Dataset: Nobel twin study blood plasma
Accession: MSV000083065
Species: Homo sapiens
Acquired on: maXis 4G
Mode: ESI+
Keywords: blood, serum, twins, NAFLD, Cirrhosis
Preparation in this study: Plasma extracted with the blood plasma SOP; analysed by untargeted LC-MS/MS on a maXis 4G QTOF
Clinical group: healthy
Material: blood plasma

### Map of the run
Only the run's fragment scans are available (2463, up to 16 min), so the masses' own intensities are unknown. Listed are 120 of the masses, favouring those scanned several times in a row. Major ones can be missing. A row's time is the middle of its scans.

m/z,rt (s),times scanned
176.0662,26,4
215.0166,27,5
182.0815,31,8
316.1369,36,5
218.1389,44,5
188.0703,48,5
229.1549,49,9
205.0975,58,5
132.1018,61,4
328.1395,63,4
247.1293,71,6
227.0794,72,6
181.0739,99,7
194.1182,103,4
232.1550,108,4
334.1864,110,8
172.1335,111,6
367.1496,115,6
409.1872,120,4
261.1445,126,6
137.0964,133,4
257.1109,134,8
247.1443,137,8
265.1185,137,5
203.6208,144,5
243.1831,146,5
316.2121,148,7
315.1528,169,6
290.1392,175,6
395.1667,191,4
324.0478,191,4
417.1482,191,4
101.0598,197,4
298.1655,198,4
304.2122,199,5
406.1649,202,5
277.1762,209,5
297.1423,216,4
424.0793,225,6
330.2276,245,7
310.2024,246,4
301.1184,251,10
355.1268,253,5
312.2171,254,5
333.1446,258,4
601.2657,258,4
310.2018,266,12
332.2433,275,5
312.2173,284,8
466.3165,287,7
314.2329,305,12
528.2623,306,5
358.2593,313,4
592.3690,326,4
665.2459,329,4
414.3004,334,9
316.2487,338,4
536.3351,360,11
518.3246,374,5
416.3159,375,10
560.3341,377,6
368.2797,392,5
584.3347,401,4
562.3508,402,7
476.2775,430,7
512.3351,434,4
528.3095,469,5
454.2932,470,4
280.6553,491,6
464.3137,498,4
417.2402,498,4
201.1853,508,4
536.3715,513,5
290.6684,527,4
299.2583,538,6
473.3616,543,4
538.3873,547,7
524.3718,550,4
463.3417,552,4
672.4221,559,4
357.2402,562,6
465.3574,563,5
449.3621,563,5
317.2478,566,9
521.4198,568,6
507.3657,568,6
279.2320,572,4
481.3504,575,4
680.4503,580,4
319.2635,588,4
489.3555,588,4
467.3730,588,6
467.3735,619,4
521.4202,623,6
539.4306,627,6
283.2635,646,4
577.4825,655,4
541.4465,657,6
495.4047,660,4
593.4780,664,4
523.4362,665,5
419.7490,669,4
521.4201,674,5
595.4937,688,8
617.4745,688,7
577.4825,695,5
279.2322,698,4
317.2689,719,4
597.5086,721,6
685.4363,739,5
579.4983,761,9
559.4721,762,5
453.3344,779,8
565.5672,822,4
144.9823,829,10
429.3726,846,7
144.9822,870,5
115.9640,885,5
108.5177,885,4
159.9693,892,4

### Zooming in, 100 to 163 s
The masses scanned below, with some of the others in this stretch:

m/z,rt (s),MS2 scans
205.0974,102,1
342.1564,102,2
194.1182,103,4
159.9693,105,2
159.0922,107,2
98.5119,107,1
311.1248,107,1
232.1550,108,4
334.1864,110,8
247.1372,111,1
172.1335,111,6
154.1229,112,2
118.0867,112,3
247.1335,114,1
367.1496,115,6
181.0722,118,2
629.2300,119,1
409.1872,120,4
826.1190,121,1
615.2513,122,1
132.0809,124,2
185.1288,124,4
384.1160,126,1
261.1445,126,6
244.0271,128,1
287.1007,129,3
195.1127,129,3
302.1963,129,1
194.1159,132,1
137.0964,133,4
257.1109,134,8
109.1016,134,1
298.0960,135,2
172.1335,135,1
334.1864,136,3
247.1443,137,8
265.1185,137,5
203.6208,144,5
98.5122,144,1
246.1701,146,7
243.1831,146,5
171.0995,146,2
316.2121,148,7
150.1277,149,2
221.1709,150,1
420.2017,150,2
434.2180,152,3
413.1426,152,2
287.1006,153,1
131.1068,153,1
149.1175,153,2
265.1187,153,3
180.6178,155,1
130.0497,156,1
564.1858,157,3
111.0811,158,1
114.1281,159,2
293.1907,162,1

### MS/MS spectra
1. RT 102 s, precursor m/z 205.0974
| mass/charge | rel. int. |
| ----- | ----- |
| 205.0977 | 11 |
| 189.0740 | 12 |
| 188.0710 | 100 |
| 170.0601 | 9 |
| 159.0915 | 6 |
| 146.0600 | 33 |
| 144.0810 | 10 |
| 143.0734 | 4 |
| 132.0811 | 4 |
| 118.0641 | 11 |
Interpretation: C11H12N2O2, seen as [M+H]+. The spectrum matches Tryptophan, NC(Cc1c[nH]c2ccccc12)C(=O)O (MSI level 2). Ambiguous: O=C(O)CNCc1c[nH]c2ccccc12 fits too.
Peaks:
  132.0811 = C9H10N+ (C2H3NO2 lost)
  144.0810 = C10H10N+ (CH3NO2 lost)
  146.0600 = C9H8NO+ (C2H5NO lost)
  159.0915 = C10H11N2+ (CH2O2 lost)
  170.0601 = C11H8NO+ (H2O + NH3 lost)
  188.0710 = C11H10NO2+ (NH3 lost)
  205.0977 = C11H13N2O2+ precursor

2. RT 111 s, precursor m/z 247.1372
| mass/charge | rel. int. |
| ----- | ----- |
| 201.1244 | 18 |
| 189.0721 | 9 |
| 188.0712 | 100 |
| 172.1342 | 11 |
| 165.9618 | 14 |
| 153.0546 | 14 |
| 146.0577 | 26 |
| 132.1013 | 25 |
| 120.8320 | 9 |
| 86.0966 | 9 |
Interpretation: Unassigned.

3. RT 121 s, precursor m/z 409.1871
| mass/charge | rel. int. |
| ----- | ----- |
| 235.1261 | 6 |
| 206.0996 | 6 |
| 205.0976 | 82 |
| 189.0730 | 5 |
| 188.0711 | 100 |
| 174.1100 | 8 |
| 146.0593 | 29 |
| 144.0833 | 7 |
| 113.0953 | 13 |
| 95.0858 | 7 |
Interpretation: Ion formula C22H25N4O4+; adduct and structure open. (p = 0.99). Likely class: Indoles and derivatives.
Peaks:
  95.0858 = C7H11+
  188.0711 = C11H10NO2+
  205.0976 = C11H13N2O2+

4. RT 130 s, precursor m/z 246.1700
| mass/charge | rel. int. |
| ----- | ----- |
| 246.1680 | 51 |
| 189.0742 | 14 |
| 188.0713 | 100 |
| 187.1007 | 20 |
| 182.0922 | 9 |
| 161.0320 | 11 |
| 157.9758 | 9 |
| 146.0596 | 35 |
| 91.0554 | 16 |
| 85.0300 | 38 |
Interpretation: Unassigned.

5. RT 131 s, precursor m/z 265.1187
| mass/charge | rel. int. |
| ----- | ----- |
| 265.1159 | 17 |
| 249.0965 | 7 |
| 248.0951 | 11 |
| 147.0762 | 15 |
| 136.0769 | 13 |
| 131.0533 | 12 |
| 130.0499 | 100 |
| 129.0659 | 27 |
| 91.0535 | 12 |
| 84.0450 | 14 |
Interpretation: [M+H]+ of C13H16N2O4; best candidate, uncertain: Phenylacetylglutamine, NC(=O)CCC(NC(=O)Cc1ccccc1)C(=O)O. (p = 0.52). Likely class: Carboxylic acids and derivatives. A better scan would help confirm this.
Peaks:
  84.0450 = C4H6NO+
  91.0535 = C7H7+
  129.0659 = C5H9N2O2+
  130.0499 = C5H8NO3+
  147.0762 = C5H11N2O3+
  265.1159 = C13H17N2O4+ precursor
Possible structures for C13H16N2O4 [M+H]+ (probability):
  Phenylacetylglutamine, NC(=O)CCC(NC(=O)Cc1ccccc1)C(=O)O, p=52%
  not listed, p=48%

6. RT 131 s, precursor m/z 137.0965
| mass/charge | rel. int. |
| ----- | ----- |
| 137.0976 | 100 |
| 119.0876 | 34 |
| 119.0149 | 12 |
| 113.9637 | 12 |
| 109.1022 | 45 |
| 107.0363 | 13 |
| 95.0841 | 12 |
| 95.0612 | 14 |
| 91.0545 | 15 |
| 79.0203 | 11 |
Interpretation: Ion formula C9H13O+; adduct and structure open. A better scan would help confirm this.

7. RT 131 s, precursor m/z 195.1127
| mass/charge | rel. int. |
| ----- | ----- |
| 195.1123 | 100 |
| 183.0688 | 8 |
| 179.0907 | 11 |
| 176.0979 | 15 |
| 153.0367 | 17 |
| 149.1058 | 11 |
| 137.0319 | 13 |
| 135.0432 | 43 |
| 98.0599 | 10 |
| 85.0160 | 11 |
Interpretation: Best ion formula, uncertain: C10H15N2O2+. A better scan would help confirm this.

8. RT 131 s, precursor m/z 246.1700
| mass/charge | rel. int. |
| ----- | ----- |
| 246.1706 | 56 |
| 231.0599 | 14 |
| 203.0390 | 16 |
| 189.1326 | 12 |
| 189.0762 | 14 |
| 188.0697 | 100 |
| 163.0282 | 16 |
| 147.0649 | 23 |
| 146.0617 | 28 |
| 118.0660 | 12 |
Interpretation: Best ion formula, uncertain: C12H24NO4+. Much of the strong signal is not assigned to this ion.

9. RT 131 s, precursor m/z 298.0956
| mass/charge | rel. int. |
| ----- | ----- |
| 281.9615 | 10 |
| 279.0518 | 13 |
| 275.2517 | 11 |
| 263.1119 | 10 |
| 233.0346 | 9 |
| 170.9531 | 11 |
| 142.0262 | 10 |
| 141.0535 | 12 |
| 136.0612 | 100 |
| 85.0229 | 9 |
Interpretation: Ion C11H16N5O3S+, likely [M+H]+ of C11H15N5O3S; structure open. A better scan would help confirm this. (p = 0.79).
Peaks:
  136.0612 = C5H6N5+
  141.0535 = C5H7N3O2+•

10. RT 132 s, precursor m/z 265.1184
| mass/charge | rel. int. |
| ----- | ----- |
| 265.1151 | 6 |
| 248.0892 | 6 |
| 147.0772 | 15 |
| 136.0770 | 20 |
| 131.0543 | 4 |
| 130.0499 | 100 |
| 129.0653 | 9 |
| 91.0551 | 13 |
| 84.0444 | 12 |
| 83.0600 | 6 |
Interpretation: Neutral formula C13H16N2O4 ([M+H]+); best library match Phenylacetylglutamine, SMILES NC(=O)CCC(NC(=O)Cc1ccccc1)C(=O)O.
Peaks:
  83.0600 = C4H7N2+
  84.0444 = C4H6NO+
  91.0551 = C7H7+ benzyl/tropylium
  129.0653 = C5H9N2O2+
  130.0499 = C5H8NO3+
  147.0772 = C5H11N2O3+

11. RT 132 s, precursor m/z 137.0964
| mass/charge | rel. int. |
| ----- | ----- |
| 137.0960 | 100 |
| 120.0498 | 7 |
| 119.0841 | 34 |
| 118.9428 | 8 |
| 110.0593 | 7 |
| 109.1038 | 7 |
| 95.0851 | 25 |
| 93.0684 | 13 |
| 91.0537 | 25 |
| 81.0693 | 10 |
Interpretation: Ion formula C9H13O+; adduct and structure open. A better scan would help confirm this.

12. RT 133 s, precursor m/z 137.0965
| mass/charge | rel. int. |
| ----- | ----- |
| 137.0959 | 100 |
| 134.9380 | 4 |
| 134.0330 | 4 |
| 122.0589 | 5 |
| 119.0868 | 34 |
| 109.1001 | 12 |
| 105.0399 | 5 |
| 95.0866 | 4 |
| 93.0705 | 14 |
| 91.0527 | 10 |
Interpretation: Ion formula C9H13O+; adduct and structure open. A better scan would help confirm this.

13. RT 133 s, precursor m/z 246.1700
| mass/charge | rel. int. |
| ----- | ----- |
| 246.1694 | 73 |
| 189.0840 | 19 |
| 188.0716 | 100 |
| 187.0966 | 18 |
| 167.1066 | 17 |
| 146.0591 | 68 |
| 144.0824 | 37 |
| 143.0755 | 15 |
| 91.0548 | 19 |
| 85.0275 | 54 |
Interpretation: Best ion formula, uncertain: C12H24NO4+. Much of the strong signal is not assigned to this ion.

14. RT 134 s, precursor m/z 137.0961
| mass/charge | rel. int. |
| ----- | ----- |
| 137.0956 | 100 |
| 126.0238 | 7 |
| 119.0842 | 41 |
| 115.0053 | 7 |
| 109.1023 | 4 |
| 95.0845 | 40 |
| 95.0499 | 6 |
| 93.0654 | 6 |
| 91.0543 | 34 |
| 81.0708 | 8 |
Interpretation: Ion formula C9H13O+; adduct and structure open. A better scan would help confirm this.

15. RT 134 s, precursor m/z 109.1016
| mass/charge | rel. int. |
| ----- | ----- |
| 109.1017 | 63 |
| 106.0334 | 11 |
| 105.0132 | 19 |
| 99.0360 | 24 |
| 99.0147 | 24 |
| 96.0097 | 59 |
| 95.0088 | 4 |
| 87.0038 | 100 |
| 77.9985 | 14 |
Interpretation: Best ion formula, uncertain: C8H13+. A better scan would help confirm this. Much of the strong signal is not assigned to this ion.

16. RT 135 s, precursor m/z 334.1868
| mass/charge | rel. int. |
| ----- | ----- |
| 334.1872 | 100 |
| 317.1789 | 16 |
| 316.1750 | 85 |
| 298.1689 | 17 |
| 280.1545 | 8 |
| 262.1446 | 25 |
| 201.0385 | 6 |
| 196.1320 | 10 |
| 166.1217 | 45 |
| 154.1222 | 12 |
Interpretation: Ion C15H28NO7+, likely [M+H]+ of C15H27NO7; structure open. (p = 0.89).
Peaks:
  154.1222 = C9H16NO+
  262.1446 = C15H20NO3+
  280.1545 = C15H22NO4+ (3 H2O lost)
  316.1750 = C15H26NO6+ (H2O lost)
  334.1872 = C15H28NO7+ precursor

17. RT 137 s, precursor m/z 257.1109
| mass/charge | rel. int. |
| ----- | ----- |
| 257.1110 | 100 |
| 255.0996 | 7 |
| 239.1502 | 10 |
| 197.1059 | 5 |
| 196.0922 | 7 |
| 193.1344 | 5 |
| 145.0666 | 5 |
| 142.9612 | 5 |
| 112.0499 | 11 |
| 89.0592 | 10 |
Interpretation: Low-mass fragments fit 89.0592 C4H9O2+. Possible markers: 89.0592 (polyethylene glycol unit).

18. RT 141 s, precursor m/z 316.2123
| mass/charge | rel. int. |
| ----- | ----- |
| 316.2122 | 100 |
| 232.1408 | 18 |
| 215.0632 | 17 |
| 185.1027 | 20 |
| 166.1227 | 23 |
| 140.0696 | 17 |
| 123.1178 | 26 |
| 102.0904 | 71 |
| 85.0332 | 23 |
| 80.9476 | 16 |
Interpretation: Best ion formula, uncertain: C16H30NO5+. A better scan would help confirm this. Much of the strong signal is not assigned to this ion.

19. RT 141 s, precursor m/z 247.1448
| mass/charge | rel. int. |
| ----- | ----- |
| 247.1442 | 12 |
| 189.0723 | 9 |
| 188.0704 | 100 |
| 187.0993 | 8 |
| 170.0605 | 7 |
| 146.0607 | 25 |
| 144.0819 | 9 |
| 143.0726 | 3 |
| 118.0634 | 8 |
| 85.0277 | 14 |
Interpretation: Ion formula C14H19N2O2+; adduct and structure open. A better scan would help confirm this. (p = 0.97).
Peaks:
  85.0277 = C4H5O2+
  144.0819 = C10H10N+
  146.0607 = C9H8NO+
  170.0605 = C11H8NO+
  188.0704 = C11H10NO2+ (C3H9N lost)
  247.1442 = C14H19N2O2+ precursor

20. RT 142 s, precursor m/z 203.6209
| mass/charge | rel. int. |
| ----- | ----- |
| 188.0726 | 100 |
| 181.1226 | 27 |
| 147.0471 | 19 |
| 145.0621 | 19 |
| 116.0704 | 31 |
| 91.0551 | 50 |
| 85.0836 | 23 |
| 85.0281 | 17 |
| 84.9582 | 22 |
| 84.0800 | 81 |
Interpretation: No confident match or formula.

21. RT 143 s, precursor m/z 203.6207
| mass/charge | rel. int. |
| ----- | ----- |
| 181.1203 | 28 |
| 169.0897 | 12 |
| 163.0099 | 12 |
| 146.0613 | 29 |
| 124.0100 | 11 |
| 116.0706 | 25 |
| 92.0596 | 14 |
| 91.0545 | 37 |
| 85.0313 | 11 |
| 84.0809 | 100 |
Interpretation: No confident match or formula.

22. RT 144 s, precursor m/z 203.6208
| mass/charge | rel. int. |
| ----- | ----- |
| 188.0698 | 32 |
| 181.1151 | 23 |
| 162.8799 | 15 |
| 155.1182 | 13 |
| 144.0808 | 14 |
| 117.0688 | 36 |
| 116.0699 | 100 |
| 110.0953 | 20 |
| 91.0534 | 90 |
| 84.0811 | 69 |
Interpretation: Not annotated.

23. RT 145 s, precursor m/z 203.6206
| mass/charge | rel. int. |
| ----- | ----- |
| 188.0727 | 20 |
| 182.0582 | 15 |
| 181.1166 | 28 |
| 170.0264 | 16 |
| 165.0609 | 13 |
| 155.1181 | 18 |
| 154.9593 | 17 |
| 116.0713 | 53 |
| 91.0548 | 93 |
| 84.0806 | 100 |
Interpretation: Unknown.

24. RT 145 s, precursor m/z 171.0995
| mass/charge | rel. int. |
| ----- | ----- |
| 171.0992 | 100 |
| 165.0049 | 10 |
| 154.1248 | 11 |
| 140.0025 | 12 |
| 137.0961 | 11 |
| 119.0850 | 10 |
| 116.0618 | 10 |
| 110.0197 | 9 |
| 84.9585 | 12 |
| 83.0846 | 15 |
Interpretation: Best ion formula, uncertain: C7H16NaO3+. Another ion of the same compound would help confirm this.

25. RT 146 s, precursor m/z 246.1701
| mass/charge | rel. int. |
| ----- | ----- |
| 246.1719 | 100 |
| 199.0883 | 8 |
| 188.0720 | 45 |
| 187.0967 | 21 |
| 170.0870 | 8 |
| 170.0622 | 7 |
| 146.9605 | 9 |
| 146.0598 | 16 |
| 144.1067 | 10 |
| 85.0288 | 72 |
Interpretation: Neutral losses: C3H9N to 187.0967. Low-mass fragments fit 85.0288 C4H5O2+.

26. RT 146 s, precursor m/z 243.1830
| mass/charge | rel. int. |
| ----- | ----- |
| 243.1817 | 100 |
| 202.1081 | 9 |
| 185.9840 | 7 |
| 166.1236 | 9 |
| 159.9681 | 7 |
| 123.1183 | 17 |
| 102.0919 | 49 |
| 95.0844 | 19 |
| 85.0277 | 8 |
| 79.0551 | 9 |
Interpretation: Low-mass fragments fit 102.0919 C5H12NO+.

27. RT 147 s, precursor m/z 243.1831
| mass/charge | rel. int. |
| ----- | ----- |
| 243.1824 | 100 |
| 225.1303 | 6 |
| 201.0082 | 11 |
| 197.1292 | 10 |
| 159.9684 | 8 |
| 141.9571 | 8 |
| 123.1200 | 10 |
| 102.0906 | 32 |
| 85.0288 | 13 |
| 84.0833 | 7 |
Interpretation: No annotation.

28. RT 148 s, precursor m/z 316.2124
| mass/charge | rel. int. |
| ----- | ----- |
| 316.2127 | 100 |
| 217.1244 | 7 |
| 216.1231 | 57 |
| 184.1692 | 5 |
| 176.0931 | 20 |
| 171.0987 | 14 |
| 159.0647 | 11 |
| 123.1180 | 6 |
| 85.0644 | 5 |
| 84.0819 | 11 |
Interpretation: Ion C16H30NO5+, likely [M+H]+ of C16H29NO5; structure open. (p = 0.83).
Peaks:
  85.0644 = C5H9O+
  123.1180 = C9H15+
  159.0647 = C7H11O4+
  184.1692 = C11H22NO+
  216.1231 = C10H18NO4+
  316.2127 = C16H30NO5+ precursor
Possible structures for C16H29NO5 [M+H]+ (probability):
  COC(=O)CCC(=O)OCCN1C(C)(C)CC(O)CC1(C)C, p=38%
  C=C(CC(=O)OC)OOCCN1C(C)(C)CC(O)CC1(C)C, p=23%
  not listed, p=39%

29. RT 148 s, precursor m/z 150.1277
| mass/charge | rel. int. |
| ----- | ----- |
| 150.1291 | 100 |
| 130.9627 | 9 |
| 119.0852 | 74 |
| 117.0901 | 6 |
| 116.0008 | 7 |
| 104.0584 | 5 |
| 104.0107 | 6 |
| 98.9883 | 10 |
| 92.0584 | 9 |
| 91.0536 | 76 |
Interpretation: Best ion formula, uncertain: C10H16N+. This spectrum alone may not be enough to confirm it. (p = 0.79).
Peaks:
  91.0536 = C7H7+ (C3H9N lost)
  119.0852 = C9H11+ (CH5N lost)
  150.1291 = C10H16N+ precursor

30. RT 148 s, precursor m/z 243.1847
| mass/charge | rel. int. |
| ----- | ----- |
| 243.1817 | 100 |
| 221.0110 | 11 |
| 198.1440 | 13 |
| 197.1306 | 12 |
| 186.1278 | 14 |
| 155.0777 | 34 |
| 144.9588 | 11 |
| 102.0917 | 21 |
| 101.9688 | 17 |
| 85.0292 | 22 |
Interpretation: Not annotated.

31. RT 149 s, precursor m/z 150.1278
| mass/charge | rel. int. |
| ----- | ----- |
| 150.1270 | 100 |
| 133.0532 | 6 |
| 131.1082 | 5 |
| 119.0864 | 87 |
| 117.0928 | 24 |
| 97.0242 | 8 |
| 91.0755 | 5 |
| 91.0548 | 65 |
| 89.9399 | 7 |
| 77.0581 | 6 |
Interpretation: Best ion formula, uncertain: C10H16N+. Another ion of the same compound would help confirm this. (p = 0.57).
Peaks:
  91.0548 = C7H7+ (C3H9N lost)
  119.0864 = C9H11+ (CH5N lost)
  150.1270 = C10H16N+ precursor

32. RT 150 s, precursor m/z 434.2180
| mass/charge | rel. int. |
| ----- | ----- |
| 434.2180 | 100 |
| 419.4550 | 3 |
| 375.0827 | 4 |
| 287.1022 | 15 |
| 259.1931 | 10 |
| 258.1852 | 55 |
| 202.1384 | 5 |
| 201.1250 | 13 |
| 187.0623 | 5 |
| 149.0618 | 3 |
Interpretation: Ion C23H32NO7+, likely [M+H]+ of C23H31NO7; structure open. (p = 0.84).
Peaks:
  258.1852 = C17H24NO+
  259.1931 = C17H25NO+•
  434.2180 = C23H32NO7+ precursor
Possible structures for C23H31NO7 [M+H]+ (probability):
  dextrorphan O-glucuronide, CN1CCC23CCCCC2C1Cc1ccc(OC2OC(C(=O)O)C(O)C(O)C2O)cc13, p=38%
  not listed, p=62%

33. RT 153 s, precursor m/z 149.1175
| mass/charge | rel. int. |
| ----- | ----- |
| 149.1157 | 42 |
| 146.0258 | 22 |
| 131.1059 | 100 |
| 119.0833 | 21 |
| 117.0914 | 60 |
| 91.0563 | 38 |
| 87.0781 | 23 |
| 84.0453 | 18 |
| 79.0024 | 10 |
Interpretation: Best ion formula, uncertain: C7H17O3+. (p = 0.73).
Peaks:
  117.0914 = C6H13O2+ (CH4O lost)
  131.1059 = C7H15O2+ (H2O lost)
  149.1157 = C7H17O3+ precursor

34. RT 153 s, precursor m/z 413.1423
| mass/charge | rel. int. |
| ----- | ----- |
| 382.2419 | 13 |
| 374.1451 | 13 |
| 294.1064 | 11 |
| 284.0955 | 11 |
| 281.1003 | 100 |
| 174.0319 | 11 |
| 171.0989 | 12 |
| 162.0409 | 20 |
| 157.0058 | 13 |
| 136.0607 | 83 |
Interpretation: [M+H]+ of C15H20N6O8; probably N6-Threonylcarbamoyladenosine, CC(O)C(NC(=O)Nc1ncnc2c1ncn2C1OC(CO)C(O)C1O)C(=O)O or a near isomer. (p = 0.75).
Peaks:
  136.0607 = C4H10NO4+
  162.0409 = C6H4N5O+
  174.0319 = C10H6O3+•
  281.1003 = C10H13N6O4+
Possible structures for C15H20N6O8 [M+H]+ (probability):
  N6-Threonylcarbamoyladenosine, CC(O)C(NC(=O)Nc1ncnc2c1ncn2C1OC(CO)C(O)C1O)C(=O)O, p=43%
  not listed, p=57%

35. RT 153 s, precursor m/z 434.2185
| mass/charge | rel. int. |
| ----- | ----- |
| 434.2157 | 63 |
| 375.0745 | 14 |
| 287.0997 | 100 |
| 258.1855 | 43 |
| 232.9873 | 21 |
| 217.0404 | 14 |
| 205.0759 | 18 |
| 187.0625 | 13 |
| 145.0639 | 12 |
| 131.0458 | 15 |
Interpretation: Ion C23H32NO7+, likely [M+H]+ of C23H31NO7; structure open. A better scan would help confirm this. (p = 0.78).
Peaks:
  187.0625 = C11H9NO2+•
  258.1855 = C17H24NO+
  287.0997 = C12H17NO7+•
  434.2157 = C23H32NO7+ precursor
Possible structures for C23H31NO7 [M+H]+ (probability):
  dextrorphan O-glucuronide, CN1CCC23CCCCC2C1Cc1ccc(OC2OC(C(=O)O)C(O)C(O)C2O)cc13, p=36%
  CN1CCC23CCC1CC2CCc1ccc(OC2OC(C(=O)O)C(O)C(O)C2O)cc13, p=4%
  not listed, p=60%

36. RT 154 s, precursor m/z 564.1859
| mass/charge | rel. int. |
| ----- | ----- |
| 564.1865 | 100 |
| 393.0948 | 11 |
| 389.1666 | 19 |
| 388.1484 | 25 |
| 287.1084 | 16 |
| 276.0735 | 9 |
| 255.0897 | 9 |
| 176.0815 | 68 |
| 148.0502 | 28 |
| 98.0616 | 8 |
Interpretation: Ion C25H31ClN5O8+, likely [M+H]+ of C25H30ClN5O8; structure open. (p = 0.72).
Peaks:
  148.0502 = C7H6N3O+
  176.0815 = C9H10N3O+
  255.0897 = C12H16ClN2O2+
  276.0735 = C11H10N5O4+
  389.1666 = C15H25N4O8+
  393.0948 = C14H20ClN3O8+•
  564.1865 = C25H31ClN5O8+ precursor
Possible structures for C25H30ClN5O8 [M+H]+ (probability):
  O=C(O)C1OC(Oc2ccc(N3CCN(CCCn4nc5ccccn5c4=O)CC3)cc2Cl)C(O)C(O)C1O (in silico), p=21%
  not listed, p=79%

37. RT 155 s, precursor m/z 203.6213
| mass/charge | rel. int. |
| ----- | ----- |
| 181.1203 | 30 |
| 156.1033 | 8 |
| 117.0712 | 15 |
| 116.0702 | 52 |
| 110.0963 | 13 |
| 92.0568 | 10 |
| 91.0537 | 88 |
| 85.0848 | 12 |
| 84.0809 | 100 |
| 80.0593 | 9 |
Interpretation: Not annotated.

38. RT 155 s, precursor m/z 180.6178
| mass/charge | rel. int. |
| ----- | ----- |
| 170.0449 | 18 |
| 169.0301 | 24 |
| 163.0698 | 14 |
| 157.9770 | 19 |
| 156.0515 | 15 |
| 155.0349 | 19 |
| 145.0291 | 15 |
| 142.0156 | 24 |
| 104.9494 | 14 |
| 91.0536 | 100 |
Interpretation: No annotation.

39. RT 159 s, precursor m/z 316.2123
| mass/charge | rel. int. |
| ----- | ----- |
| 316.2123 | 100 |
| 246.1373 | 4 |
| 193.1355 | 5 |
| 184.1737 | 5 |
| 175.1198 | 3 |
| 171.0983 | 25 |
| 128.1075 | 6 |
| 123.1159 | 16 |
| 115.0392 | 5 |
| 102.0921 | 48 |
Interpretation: Best ion formula, uncertain: C16H30NO5+. A better scan would help confirm this. (p = 0.80).
Peaks:
  102.0921 = C5H12NO+
  115.0392 = C5H7O3+
  128.1075 = C7H14NO+
  316.2123 = C16H30NO5+ precursor
Possible structures for C16H29NO5 [M+H]+ (probability):
  COC(=O)CCC(=O)OCCN1C(C)(C)CC(O)CC1(C)C, p=28%
  COC(=O)CCC(=O)OCCN1C(C)(C)CCC(O)C1(C)C, p=4%
  not listed, p=68%

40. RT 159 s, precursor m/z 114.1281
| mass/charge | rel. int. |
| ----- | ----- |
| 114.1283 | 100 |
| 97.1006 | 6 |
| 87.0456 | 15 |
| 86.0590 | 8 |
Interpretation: Best ion formula, uncertain: C7H16N+.

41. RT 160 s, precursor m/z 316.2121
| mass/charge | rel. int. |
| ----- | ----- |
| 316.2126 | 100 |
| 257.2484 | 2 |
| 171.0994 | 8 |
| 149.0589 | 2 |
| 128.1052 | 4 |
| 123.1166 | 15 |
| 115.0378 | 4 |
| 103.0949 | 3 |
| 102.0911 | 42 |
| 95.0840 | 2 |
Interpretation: Best ion formula, uncertain: C16H30NO5+. A better scan would help confirm this. (p = 0.80).
Peaks:
  102.0911 = C5H12NO+
  123.1166 = C9H15+
  316.2126 = C16H30NO5+ precursor
Possible structures for C16H29NO5 [M+H]+ (probability):
  COC(=O)CCC(=O)OCCN1C(C)(C)CC(O)CC1(C)C, p=28%
  COC(=O)CCC(=O)OCCN1C(C)(C)CCC(O)C1(C)C, p=4%
  not listed, p=68%

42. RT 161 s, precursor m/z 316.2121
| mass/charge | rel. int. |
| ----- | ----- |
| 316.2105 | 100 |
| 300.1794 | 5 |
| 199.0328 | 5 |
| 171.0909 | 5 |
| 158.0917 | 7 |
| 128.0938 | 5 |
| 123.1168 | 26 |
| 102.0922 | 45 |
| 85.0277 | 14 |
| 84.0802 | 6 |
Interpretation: Best ion formula, uncertain: C16H30NO5+. (p = 0.59).
Peaks:
  84.0802 = C5H10N+
  85.0277 = C4H5O2+
  102.0922 = C5H12NO+
  123.1168 = C9H15+
  316.2105 = C16H30NO5+ precursor
Possible structures for C16H29NO5 [M+H]+ (probability):
  COC(=O)CCC(=O)OCCN1C(C)(C)CC(O)CC1(C)C, p=16%
  not listed, p=84%

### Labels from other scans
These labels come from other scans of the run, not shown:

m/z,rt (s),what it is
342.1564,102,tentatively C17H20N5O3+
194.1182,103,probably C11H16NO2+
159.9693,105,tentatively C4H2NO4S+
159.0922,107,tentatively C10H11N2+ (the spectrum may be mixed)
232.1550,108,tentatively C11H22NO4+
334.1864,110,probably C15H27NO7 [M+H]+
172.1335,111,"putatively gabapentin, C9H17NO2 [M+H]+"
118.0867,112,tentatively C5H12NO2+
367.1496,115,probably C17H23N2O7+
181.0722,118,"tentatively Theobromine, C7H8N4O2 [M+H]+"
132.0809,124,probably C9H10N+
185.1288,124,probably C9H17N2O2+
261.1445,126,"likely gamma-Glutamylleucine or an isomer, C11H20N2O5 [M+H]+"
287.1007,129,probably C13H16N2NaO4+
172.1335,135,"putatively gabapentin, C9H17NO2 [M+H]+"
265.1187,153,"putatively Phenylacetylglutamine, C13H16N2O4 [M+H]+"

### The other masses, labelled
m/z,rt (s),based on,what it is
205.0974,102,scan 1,"putatively Tryptophan or an isomer, C11H12N2O2 [M+H]+"
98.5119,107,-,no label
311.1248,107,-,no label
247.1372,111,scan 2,no label
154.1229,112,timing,probably [M+H-H2O]+ of the molecule that gives 172.1335 (putatively gabapentin)
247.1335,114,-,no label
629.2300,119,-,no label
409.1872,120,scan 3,C22H25N4O4+
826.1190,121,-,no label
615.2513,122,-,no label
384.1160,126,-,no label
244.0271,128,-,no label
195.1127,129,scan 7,tentatively C10H15N2O2+
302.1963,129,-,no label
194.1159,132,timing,probably [M+Na]+ of the molecule that gives 172.1335 (putatively gabapentin)
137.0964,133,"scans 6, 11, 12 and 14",probably C9H13O+
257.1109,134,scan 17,no label
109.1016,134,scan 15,tentatively C8H13+ (the spectrum may be mixed)
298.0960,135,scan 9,probably C11H15N5O3S [M+H]+
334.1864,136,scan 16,probably C15H27NO7 [M+H]+
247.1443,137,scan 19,probably C14H19N2O2+
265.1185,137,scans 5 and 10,"putatively Phenylacetylglutamine, C13H16N2O4 [M+H]+"
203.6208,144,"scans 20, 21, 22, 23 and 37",no label
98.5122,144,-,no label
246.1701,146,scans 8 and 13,tentatively C12H24NO4+ (the spectrum may be mixed)
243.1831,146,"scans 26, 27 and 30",no label
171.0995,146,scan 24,tentatively C7H16NaO3+
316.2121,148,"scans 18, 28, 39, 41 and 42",probably C16H29NO5 [M+H]+
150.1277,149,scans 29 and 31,tentatively C10H16N+
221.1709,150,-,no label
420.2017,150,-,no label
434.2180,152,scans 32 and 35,probably C23H31NO7 [M+H]+
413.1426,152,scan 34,"likely N6-Threonylcarbamoyladenosine or an isomer, C15H20N6O8 [M+H]+"
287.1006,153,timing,probably [M+Na]+ of the molecule that gives 265.1187 (putatively Phenylacetylglutamine)
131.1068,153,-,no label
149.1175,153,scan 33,tentatively C7H17O3+
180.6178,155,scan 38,no label
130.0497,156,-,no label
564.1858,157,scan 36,probably C25H30ClN5O8 [M+H]+
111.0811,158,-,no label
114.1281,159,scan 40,tentatively C7H16N+
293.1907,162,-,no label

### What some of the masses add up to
- At 111 s, 2 masses probably come from one molecule, putatively gabapentin (C9H17NO2): 172.1335 [M+H]+ and 154.1229 [M+H-H2O]+.
- At 135 s, 2 masses probably come from one molecule, putatively gabapentin (C9H17NO2): 172.1335 [M+H]+ and 194.1159 [M+Na]+.
- At 153 s, 2 masses probably come from one molecule, putatively Phenylacetylglutamine (C13H16N2O4): 265.1187 [M+H]+ and 287.1006 [M+Na]+.